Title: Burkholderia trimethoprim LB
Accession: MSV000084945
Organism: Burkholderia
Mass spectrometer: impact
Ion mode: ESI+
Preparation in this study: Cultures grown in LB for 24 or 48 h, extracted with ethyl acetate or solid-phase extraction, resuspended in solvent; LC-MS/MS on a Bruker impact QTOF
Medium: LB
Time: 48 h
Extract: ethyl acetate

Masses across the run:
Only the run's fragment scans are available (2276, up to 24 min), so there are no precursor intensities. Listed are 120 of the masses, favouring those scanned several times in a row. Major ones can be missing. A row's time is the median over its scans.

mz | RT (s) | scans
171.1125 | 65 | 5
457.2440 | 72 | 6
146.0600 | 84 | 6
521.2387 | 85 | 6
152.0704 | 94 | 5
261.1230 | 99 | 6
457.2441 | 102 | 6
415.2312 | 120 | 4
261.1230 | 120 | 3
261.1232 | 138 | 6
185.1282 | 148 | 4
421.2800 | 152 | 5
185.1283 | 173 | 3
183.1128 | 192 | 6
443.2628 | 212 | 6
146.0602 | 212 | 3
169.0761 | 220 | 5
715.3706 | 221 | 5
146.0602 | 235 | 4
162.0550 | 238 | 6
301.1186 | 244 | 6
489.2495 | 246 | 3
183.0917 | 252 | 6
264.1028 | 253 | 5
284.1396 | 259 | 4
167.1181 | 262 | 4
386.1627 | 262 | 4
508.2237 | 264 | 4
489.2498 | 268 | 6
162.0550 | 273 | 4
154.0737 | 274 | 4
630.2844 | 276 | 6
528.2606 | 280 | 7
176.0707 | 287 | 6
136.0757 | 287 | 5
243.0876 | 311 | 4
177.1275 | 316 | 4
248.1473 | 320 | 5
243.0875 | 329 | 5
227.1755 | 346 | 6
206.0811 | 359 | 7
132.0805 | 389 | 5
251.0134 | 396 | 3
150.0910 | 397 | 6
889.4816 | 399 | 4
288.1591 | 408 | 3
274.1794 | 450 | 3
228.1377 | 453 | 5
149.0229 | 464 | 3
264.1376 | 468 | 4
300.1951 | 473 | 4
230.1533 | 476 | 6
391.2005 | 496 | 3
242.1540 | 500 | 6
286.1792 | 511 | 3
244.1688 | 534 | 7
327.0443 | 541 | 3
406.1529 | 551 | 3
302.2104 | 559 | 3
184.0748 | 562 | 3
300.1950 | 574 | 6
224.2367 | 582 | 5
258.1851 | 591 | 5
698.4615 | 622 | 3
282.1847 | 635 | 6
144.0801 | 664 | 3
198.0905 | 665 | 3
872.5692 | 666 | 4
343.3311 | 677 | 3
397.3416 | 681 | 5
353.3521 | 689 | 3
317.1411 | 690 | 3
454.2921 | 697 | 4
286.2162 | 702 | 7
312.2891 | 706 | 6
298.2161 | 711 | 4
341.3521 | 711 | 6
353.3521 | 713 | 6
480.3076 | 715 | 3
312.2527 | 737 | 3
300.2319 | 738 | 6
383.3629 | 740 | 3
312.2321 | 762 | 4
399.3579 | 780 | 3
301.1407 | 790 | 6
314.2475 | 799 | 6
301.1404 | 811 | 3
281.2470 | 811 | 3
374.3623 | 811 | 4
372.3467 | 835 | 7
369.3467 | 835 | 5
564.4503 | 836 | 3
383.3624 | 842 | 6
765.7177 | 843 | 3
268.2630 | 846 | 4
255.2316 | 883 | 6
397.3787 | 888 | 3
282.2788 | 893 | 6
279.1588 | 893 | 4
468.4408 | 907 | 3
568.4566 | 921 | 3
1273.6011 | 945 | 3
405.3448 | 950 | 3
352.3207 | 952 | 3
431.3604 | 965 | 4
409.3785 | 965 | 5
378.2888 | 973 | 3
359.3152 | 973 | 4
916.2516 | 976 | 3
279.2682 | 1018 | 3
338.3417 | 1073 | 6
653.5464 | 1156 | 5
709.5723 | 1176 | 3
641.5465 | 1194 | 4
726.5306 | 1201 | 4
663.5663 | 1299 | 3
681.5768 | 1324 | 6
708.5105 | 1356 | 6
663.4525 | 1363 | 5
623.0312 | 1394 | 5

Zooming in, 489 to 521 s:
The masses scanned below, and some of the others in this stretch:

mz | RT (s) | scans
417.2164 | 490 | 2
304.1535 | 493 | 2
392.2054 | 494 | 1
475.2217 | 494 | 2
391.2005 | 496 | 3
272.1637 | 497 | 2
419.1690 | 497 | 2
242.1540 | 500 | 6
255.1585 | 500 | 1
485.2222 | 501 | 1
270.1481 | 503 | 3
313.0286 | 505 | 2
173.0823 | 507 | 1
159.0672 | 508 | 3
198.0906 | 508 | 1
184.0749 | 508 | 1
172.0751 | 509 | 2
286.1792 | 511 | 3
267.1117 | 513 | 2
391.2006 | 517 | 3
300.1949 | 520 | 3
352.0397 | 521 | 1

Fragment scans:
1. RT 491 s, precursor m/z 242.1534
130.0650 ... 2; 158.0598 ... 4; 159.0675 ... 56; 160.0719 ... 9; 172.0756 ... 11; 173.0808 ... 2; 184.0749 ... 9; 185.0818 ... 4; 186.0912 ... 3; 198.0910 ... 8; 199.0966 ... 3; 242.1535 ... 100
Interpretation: Composition C16H20NO+; not identified further. Likely class: Quinolines and derivatives.
Peak assignments:
- 130.0650 C9H8N+ (C7H12O lost)
- 158.0598 C10H8NO+ (C6H12 lost)
- 159.0675 C10H9NO+•
- 172.0756 C11H10NO+ (C5H10 lost)
- 184.0749 C12H10NO+ (C4H10 lost)
- 186.0912 C12H12NO+ (C4H8 lost)
- 198.0910 C13H12NO+ (C3H8 lost)
- 242.1535 precursor

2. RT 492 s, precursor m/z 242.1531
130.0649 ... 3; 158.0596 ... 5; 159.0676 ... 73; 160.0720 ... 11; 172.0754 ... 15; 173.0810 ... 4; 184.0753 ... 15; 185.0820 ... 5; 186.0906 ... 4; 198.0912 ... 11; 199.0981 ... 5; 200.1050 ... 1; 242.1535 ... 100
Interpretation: Composition C16H20NO+; not identified further. Likely class: Quinolines and derivatives.
Peak assignments:
- 130.0649 C9H8N+ (C7H12O lost)
- 158.0596 C10H8NO+ (C6H12 lost)
- 159.0676 C10H9NO+•
- 172.0754 C11H10NO+ (C5H10 lost)
- 184.0753 C12H10NO+ (C4H10 lost)
- 186.0906 C12H12NO+ (C4H8 lost)
- 198.0912 C13H12NO+ (C3H8 lost)
- 242.1535 precursor

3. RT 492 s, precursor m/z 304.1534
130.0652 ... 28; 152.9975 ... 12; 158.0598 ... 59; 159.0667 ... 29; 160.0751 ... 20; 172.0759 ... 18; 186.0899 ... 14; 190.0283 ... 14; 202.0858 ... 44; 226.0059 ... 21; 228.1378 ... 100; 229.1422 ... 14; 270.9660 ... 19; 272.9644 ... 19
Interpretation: Ion C17H22NO4+, likely [M+H]+ of C17H21NO4; structure open.
Peak assignments:
- 130.0652 C9H8N+ (C8H14O4 lost)
- 158.0598 C10H8NO+ (C7H14O3 lost)
- 160.0751 C10H10NO+ (C7H12O3 lost)
- 172.0759 C11H10NO+ (C6H12O3 lost)
- 202.0858 C12H12NO2+ (C5H10O2 lost)
- 228.1378 C15H18NO+ (C2H4O3 lost)

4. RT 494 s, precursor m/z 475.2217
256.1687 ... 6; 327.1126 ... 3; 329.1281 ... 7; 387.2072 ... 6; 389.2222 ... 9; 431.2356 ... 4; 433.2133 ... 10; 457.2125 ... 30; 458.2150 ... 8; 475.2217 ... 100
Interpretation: Tentative composition C28H31N2O5+.
Peak assignments:
- 256.1687 C17H22NO+
- 327.1126 C21H15N2O2+ (C7H16O3 lost)
- 329.1281 C21H17N2O2+ (C7H14O3 lost)
- 387.2072 C25H27N2O2+ (C3H4O3 lost)
- 389.2222 C25H29N2O2+ (C3H2O3 lost)
- 433.2133 C26H29N2O4+ (C2H2O lost)
- 457.2125 C28H29N2O4+ (H2O lost)
- 475.2217 precursor

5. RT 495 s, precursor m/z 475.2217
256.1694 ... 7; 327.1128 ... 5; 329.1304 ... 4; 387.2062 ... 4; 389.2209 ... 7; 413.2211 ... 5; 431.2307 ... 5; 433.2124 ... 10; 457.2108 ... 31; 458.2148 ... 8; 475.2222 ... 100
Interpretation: Tentative composition C28H31N2O5+.
Peak assignments:
- 256.1694 C17H22NO+
- 327.1128 C21H15N2O2+ (C7H16O3 lost)
- 329.1304 C26H17+
- 387.2062 C25H27N2O2+ (C3H4O3 lost)
- 389.2209 C25H29N2O2+ (C3H2O3 lost)
- 413.2211 C27H29N2O2+ (CH2O3 lost)
- 431.2307 C27H31N2O3+ (CO2 lost)
- 433.2124 C26H29N2O4+ (C2H2O lost)
- 457.2108 C28H29N2O4+ (H2O lost)
- 475.2222 precursor

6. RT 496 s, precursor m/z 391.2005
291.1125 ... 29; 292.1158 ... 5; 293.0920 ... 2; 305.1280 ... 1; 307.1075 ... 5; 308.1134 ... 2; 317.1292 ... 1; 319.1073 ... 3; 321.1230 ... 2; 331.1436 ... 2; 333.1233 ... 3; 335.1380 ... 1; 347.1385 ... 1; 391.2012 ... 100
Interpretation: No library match. Formula candidates: C24H27N2O3+ 0.50; C20H33NaO4P+ 0.09.

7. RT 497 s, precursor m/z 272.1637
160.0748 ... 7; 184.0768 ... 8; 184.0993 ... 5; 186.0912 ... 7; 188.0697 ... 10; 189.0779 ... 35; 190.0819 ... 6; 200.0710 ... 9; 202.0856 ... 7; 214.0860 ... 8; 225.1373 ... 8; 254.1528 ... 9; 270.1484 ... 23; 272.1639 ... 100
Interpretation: Ion C17H22NO2+, likely [M+H]+ of C17H21NO2; structure open.
Peak assignments:
- 160.0748 C10H10NO+ (C7H12O lost)
- 186.0912 C12H12NO+ (C5H10O lost)
- 188.0697 C11H10NO2+ (C6H12 lost)
- 189.0779 C11H11NO2+•
- 200.0710 C12H10NO2+ (C5H12 lost)
- 202.0856 C12H12NO2+ (C5H10 lost)
- 214.0860 C13H12NO2+ (C4H10 lost)
- 254.1528 C17H20NO+ (H2O lost)
- 272.1639 precursor

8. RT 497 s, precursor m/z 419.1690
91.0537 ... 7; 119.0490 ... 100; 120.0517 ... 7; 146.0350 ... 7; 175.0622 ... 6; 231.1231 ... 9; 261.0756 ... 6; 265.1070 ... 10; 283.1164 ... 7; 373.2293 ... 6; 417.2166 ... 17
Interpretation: Ion C22H27O8+, likely [M+H]+ of C22H26O8; structure open.
Peak assignments:
- 91.0537 C7H7+
- 119.0490 C8H7O+
- 231.1231 C11H19O5+ (C11H8O3 lost)
- 261.0756 C14H13O5+ (C8H14O3 lost)
- 265.1070 C14H17O5+ (C8H10O3 lost)
- 283.1164 C14H19O6+ (C8H8O2 lost)

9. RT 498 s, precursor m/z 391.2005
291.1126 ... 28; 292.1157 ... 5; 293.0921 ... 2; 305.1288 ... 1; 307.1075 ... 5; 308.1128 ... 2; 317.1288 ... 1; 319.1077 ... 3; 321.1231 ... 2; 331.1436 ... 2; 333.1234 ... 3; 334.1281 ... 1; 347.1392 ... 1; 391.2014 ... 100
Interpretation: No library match. Formula candidates: C24H27N2O3+ 0.17.

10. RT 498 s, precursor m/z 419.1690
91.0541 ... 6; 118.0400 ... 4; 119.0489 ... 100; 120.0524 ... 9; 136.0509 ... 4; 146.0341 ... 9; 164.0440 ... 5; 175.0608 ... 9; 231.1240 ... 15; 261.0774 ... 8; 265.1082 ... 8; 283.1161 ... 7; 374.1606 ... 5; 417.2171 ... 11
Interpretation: Tentative composition C22H27O8+. A better scan would help confirm this.
Peak assignments:
- 91.0541 C7H7+
- 119.0489 C8H7O+
- 175.0608 C7H11O5+
- 265.1082 C14H17O5+ (C8H10O3 lost)
- 283.1161 C14H19O6+ (C8H8O2 lost)

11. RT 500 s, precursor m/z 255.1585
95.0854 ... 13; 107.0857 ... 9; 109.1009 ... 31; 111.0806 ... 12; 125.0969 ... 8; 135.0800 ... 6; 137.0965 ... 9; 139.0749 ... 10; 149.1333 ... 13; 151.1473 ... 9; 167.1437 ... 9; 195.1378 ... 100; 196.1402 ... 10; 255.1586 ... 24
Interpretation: Ion C14H23O4+, likely [M+H]+ of C14H22O4; structure open.
Peak assignments:
- 95.0854 C7H11+ (C7H12O4 lost)
- 107.0857 C8H11+ (C6H12O4 lost)
- 109.1009 C8H13+ (C6H10O4 lost)
- 111.0806 C7H11O+ (C7H12O3 lost)
- 125.0969 C8H13O+ (C6H10O3 lost)
- 135.0800 C9H11O+ (C5H12O3 lost)
- 137.0965 C9H13O+ (C5H10O3 lost)
- 139.0749 C8H11O2+ (C6H12O2 lost)
- 149.1333 C11H17+ (C3H6O4 lost)
- 151.1473 C11H19+ (C3H4O4 lost)
- 167.1437 C11H19O+ (C3H4O3 lost)
- 195.1378 C12H19O2+ (C2H4O2 lost)
- 255.1586 precursor

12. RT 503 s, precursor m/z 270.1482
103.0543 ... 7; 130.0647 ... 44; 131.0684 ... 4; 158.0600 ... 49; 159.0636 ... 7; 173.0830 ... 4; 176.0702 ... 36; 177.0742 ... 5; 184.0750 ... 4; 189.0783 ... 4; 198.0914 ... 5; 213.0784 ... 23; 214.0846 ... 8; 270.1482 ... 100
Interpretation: Ion C17H20NO2+, likely [M+H]+ of C17H19NO2; structure open.
Peak assignments:
- 103.0543 C8H7+ (C9H13NO2 lost)
- 130.0647 C9H8N+ (C8H12O2 lost)
- 158.0600 C10H8NO+ (C7H12O lost)
- 176.0702 C10H10NO2+ (C7H10 lost)
- 184.0750 C12H10NO+ (C5H10O lost)
- 198.0914 C13H12NO+ (C4H8O lost)
- 213.0784 C13H11NO2+•
- 270.1482 precursor

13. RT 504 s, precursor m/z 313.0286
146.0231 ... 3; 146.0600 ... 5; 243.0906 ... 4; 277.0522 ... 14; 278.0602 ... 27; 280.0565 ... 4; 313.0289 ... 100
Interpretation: Ion C17H11Cl2N2+, likely [M+H]+ of C17H10Cl2N2; structure open.
Structure candidates for C17H10Cl2N2 [M+H]+, most likely first:
- 2-(3,4-dichlorophenyl)imidazo[2,1-a]isoquinoline, Clc1ccc(-c2cn3ccc4ccccc4c3n2)cc1Cl, p=0.06
- Clc1ccc(-c2cn3ccc4ccccc4c3n2)c(Cl)c1 (in silico), p=0.06
- something else, p=0.88
Peak assignments:
- 243.0906 C17H11N2+ (Cl2 lost)
- 277.0522 C17H10ClN2+ (HCl lost)
- 278.0602 C17H11ClN2+•
- 313.0289 precursor

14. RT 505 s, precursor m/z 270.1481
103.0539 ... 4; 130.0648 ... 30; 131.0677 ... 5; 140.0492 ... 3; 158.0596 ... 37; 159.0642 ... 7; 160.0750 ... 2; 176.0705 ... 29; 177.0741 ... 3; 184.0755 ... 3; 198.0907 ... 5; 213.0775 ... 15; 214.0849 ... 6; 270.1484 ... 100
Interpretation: Ion C17H20NO2+, likely [M+H]+ of C17H19NO2; structure open.
Peak assignments:
- 103.0539 C8H7+ (C9H13NO2 lost)
- 130.0648 C9H8N+ (C8H12O2 lost)
- 140.0492 C10H6N+ (C7H14O2 lost)
- 158.0596 C10H8NO+ (C7H12O lost)
- 160.0750 C10H10NO+ (C7H10O lost)
- 176.0705 C10H10NO2+ (C7H10 lost)
- 184.0755 C12H10NO+ (C5H10O lost)
- 198.0907 C13H12NO+ (C4H8O lost)
- 213.0775 C13H11NO2+•
- 214.0849 C13H12NO2+ (C4H8 lost)
- 270.1484 precursor

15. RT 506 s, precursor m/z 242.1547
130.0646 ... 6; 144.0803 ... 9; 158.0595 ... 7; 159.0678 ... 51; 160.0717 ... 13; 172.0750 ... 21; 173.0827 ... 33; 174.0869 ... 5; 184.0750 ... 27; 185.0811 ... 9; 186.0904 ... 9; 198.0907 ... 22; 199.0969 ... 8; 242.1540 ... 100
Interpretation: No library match. Formula candidates: C16H20NO+ 0.70. Top candidate: [M+H]+ of C16H19NO. Assuming C16H20NO+: peaks explained: 198.0907 C13H12NO+, 186.0904 C12H12NO+, 184.0750 C12H10NO+, 172.0750 C11H10NO+, 158.0595 C10H8NO+, 144.0803 C10H10N+, 130.0646 C9H8N+.

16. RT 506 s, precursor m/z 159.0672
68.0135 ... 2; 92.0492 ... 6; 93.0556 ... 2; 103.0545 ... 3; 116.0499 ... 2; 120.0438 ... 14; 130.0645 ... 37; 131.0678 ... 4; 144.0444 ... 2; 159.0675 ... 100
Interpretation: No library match. No formula scored well. By mass alone: 130.0645 C9H8N+, 103.0545 C8H7+, 92.0492 C6H6N+. Commonly read as 130.0645 (indole methylene), though other structures fit.

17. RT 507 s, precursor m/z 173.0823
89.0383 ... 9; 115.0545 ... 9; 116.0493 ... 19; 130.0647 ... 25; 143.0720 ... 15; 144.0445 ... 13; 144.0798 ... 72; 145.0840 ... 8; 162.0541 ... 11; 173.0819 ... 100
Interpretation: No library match. No formula scored well. Precursor loses CH2O to 143.0720. By mass alone: 144.0798 C10H10N+, 130.0647 C9H8N+, 116.0493 C8H6N+, 115.0545 C9H7+. Commonly read as 130.0647 (indole methylene), though other structures fit.

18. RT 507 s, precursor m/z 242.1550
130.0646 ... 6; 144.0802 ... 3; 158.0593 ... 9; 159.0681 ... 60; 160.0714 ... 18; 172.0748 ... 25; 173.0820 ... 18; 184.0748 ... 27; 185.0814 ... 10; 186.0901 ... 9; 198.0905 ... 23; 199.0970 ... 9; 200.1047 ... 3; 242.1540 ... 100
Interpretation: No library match. Formula candidates: C16H20NO+ 0.56. Top candidate: [M+H]+ of C16H19NO. Assuming C16H20NO+: assigned ions: 198.0905 C13H12NO+, 184.0748 C12H10NO+, 172.0748 C11H10NO+, 158.0593 C10H8NO+, 144.0802 C10H10N+, 130.0646 C9H8N+.

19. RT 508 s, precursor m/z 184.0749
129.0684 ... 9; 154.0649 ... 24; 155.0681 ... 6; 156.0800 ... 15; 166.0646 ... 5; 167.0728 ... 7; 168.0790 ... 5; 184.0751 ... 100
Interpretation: Tentatively Phenoxazine, c1ccc2c(c1)Nc1ccccc1O2 or a related isomer (C12H9NO, [M+H]+).
Structure candidates for C12H9NO [M+H]+, most likely first:
- Phenoxazine, c1ccc2c(c1)Nc1ccccc1O2, p=0.46
- something else, p=0.54
Peak assignments:
- 154.0649 C11H8N+ (CH2O lost)
- 156.0800 C11H10N+ (CO lost)
- 166.0646 C12H8N+ (H2O lost)
- 167.0728 C12H9N+•
- 184.0751 precursor

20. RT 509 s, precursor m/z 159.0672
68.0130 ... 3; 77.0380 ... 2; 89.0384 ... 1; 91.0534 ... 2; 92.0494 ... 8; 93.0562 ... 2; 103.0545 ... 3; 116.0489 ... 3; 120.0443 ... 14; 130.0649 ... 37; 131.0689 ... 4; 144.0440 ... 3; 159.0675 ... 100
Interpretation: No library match. No formula scored well. By mass alone: 130.0649 C9H8N+, 116.0489 C8H6N+, 103.0545 C8H7+, 92.0494 C6H6N+, 91.0534 C7H7+. Commonly read as 130.0649 (indole methylene), though other structures fit.

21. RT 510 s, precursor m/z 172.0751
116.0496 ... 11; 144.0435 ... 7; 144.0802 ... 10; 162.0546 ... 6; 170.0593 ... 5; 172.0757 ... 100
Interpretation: Composition C11H10NO+; not identified further.
Peak assignments:
- 116.0496 C8H6N+ (C3H4O lost)
- 144.0435 C9H6NO+ (C2H4 lost)
- 144.0802 C10H10N+ (CO lost)
- 172.0757 precursor

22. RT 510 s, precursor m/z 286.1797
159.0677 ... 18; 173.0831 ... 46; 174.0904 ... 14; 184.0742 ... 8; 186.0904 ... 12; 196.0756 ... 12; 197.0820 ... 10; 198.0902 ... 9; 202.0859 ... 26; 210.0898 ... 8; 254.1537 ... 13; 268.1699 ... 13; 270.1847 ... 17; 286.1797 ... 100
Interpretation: Ion C18H24NO2+, likely [M+H]+ of C18H23NO2; structure open. Likely class: Quinolines and derivatives.
Peak assignments:
- 159.0677 C10H9NO+•
- 173.0831 C11H11NO+•
- 174.0904 C11H12NO+ (C7H12O lost)
- 186.0904 C12H12NO+ (C6H12O lost)
- 198.0902 C13H12NO+ (C5H12O lost)
- 202.0859 C12H12NO2+ (C6H12 lost)
- 254.1537 C17H20NO+ (CH4O lost)
- 268.1699 C18H22NO+ (H2O lost)
- 286.1797 precursor

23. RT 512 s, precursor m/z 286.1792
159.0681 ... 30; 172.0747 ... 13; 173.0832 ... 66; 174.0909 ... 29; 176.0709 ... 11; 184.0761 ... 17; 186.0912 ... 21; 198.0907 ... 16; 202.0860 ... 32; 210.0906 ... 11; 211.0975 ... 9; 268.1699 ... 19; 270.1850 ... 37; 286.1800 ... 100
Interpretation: Ion C18H24NO2+, likely [M+H]+ of C18H23NO2; structure open. Likely class: Quinolines and derivatives.
Peak assignments:
- 159.0681 C10H9NO+•
- 172.0747 C11H10NO+ (C7H14O lost)
- 173.0832 C11H11NO+•
- 174.0909 C11H12NO+ (C7H12O lost)
- 176.0709 C10H10NO2+ (C8H14 lost)
- 184.0761 C12H10NO+ (C6H14O lost)
- 186.0912 C12H12NO+ (C6H12O lost)
- 198.0907 C13H12NO+ (C5H12O lost)
- 202.0860 C12H12NO2+ (C6H12 lost)
- 268.1699 C18H22NO+ (H2O lost)
- 286.1800 precursor

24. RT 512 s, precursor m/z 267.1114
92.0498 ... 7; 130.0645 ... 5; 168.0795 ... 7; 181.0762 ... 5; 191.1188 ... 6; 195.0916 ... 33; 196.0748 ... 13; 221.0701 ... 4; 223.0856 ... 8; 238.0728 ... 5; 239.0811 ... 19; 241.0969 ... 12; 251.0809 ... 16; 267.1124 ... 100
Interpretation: Ion C16H15N2O2+, likely [M+H]+ of C16H14N2O2; structure open.
Peak assignments:
- 92.0498 C6H6N+ (C10H9NO2 lost)
- 130.0645 C9H8N+ (C7H7NO2 lost)
- 181.0762 C12H9N2+ (C4H6O2 lost)
- 195.0916 C13H11N2+ (C3H4O2 lost)
- 196.0748 C13H10NO+ (C3H5NO lost)
- 221.0701 C14H9N2O+ (C2H6O lost)
- 223.0856 C14H11N2O+ (C2H4O lost)
- 238.0728 C14H10N2O2+•
- 239.0811 C14H11N2O2+ (C2H4 lost)
- 241.0969 C14H13N2O2+ (C2H2 lost)
- 251.0809 C15H11N2O2+ (CH4 lost)
- 267.1124 precursor

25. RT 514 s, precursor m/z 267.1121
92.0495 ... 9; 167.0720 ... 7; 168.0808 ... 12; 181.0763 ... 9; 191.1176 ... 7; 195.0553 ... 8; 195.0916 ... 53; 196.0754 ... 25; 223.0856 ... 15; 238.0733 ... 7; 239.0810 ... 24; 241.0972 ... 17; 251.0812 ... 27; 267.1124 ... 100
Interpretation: Ion C16H15N2O2+, likely [M+H]+ of C16H14N2O2; structure open.
Peak assignments:
- 92.0495 C6H6N+ (C10H9NO2 lost)
- 167.0720 C12H9N+•
- 168.0808 C12H10N+ (C4H5NO2 lost)
- 181.0763 C12H9N2+ (C4H6O2 lost)
- 195.0553 C12H7N2O+ (C4H8O lost)
- 195.0916 C13H11N2+ (C3H4O2 lost)
- 196.0754 C13H10NO+ (C3H5NO lost)
- 223.0856 C14H11N2O+ (C2H4O lost)
- 238.0733 C14H10N2O2+•
- 239.0810 C14H11N2O2+ (C2H4 lost)
- 241.0972 C14H13N2O2+ (C2H2 lost)
- 251.0812 C15H11N2O2+ (CH4 lost)
- 267.1124 precursor

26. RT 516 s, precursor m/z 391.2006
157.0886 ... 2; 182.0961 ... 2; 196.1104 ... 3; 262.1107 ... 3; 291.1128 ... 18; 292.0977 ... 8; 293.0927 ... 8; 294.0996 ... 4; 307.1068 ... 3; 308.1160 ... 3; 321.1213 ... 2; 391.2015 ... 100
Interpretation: Composition C24H27N2O3+; not identified further.
Peak assignments:
- 157.0886 C11H11N+•
- 182.0961 C13H12N+
- 196.1104 C11H16O3+•
- 262.1107 C17H14N2O+•
- 291.1128 C18H15N2O2+ (C6H12O lost)
- 292.0977 C18H14NO3+ (C6H13N lost)
- 293.0927 C17H13N2O3+ (C7H14 lost)
- 294.0996 C17H14N2O3+•
- 307.1068 C18H15N2O3+ (C6H12 lost)
- 308.1160 C18H16N2O3+•
- 321.1213 C19H17N2O3+ (C5H10 lost)
- 391.2015 precursor

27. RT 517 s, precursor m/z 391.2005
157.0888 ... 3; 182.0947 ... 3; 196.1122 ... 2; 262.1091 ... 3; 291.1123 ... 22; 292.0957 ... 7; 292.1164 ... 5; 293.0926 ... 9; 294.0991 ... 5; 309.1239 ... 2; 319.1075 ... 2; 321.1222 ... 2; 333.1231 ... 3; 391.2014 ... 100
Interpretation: Composition C24H27N2O3+; not identified further.
Peak assignments:
- 157.0888 C11H11N+•
- 182.0947 C10H14O3+•
- 196.1122 C14H14N+ (C10H13NO3 lost)
- 262.1091 C17H14N2O+•
- 291.1123 C18H15N2O2+ (C6H12O lost)
- 292.0957 C18H14NO3+ (C6H13N lost)
- 293.0926 C17H13N2O3+ (C7H14 lost)
- 294.0991 C17H14N2O3+•
- 309.1239 C18H17N2O3+ (C6H10 lost)
- 319.1075 C19H15N2O3+ (C5H12 lost)
- 321.1222 C19H17N2O3+ (C5H10 lost)
- 333.1231 C20H17N2O3+ (C4H10 lost)
- 391.2014 precursor

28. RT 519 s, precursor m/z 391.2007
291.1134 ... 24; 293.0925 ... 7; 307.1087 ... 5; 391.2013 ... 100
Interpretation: Tentative composition C24H27N2O3+.
Peak assignments:
- 291.1134 C18H15N2O2+ (C6H12O lost)
- 293.0925 C17H13N2O3+ (C7H14 lost)
- 307.1087 C18H15N2O3+ (C6H12 lost)
- 391.2013 precursor

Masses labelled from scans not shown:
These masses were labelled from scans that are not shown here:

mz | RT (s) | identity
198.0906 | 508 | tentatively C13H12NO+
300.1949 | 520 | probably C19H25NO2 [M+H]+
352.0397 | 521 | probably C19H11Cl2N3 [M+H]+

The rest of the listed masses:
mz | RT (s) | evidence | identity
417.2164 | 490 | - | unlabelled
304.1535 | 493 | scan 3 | probably C17H21NO4 [M+H]+
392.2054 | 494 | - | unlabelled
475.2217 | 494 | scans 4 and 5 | tentatively C28H31N2O5+
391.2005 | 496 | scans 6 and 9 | unlabelled
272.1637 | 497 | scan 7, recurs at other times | probably C17H21NO2 [M+H]+ (perhaps background, or a peak's tail)
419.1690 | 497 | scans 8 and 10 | probably C22H26O8 [M+H]+
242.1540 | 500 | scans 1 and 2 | C16H20NO+
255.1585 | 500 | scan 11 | probably C14H22O4 [M+H]+
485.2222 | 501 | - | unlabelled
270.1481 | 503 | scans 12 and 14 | probably C17H19NO2 [M+H]+
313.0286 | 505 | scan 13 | probably C17H10Cl2N2 [M+H]+
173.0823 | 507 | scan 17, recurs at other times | unlabelled (perhaps background, or a peak's tail)
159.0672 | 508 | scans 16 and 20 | unlabelled
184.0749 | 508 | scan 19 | tentatively Phenoxazine or an isomer, C12H9NO [M+H]+
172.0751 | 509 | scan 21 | C11H10NO+
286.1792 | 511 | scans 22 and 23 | probably C18H23NO2 [M+H]+
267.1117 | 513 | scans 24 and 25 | probably C16H14N2O2 [M+H]+
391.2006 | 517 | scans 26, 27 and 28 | C24H27N2O3+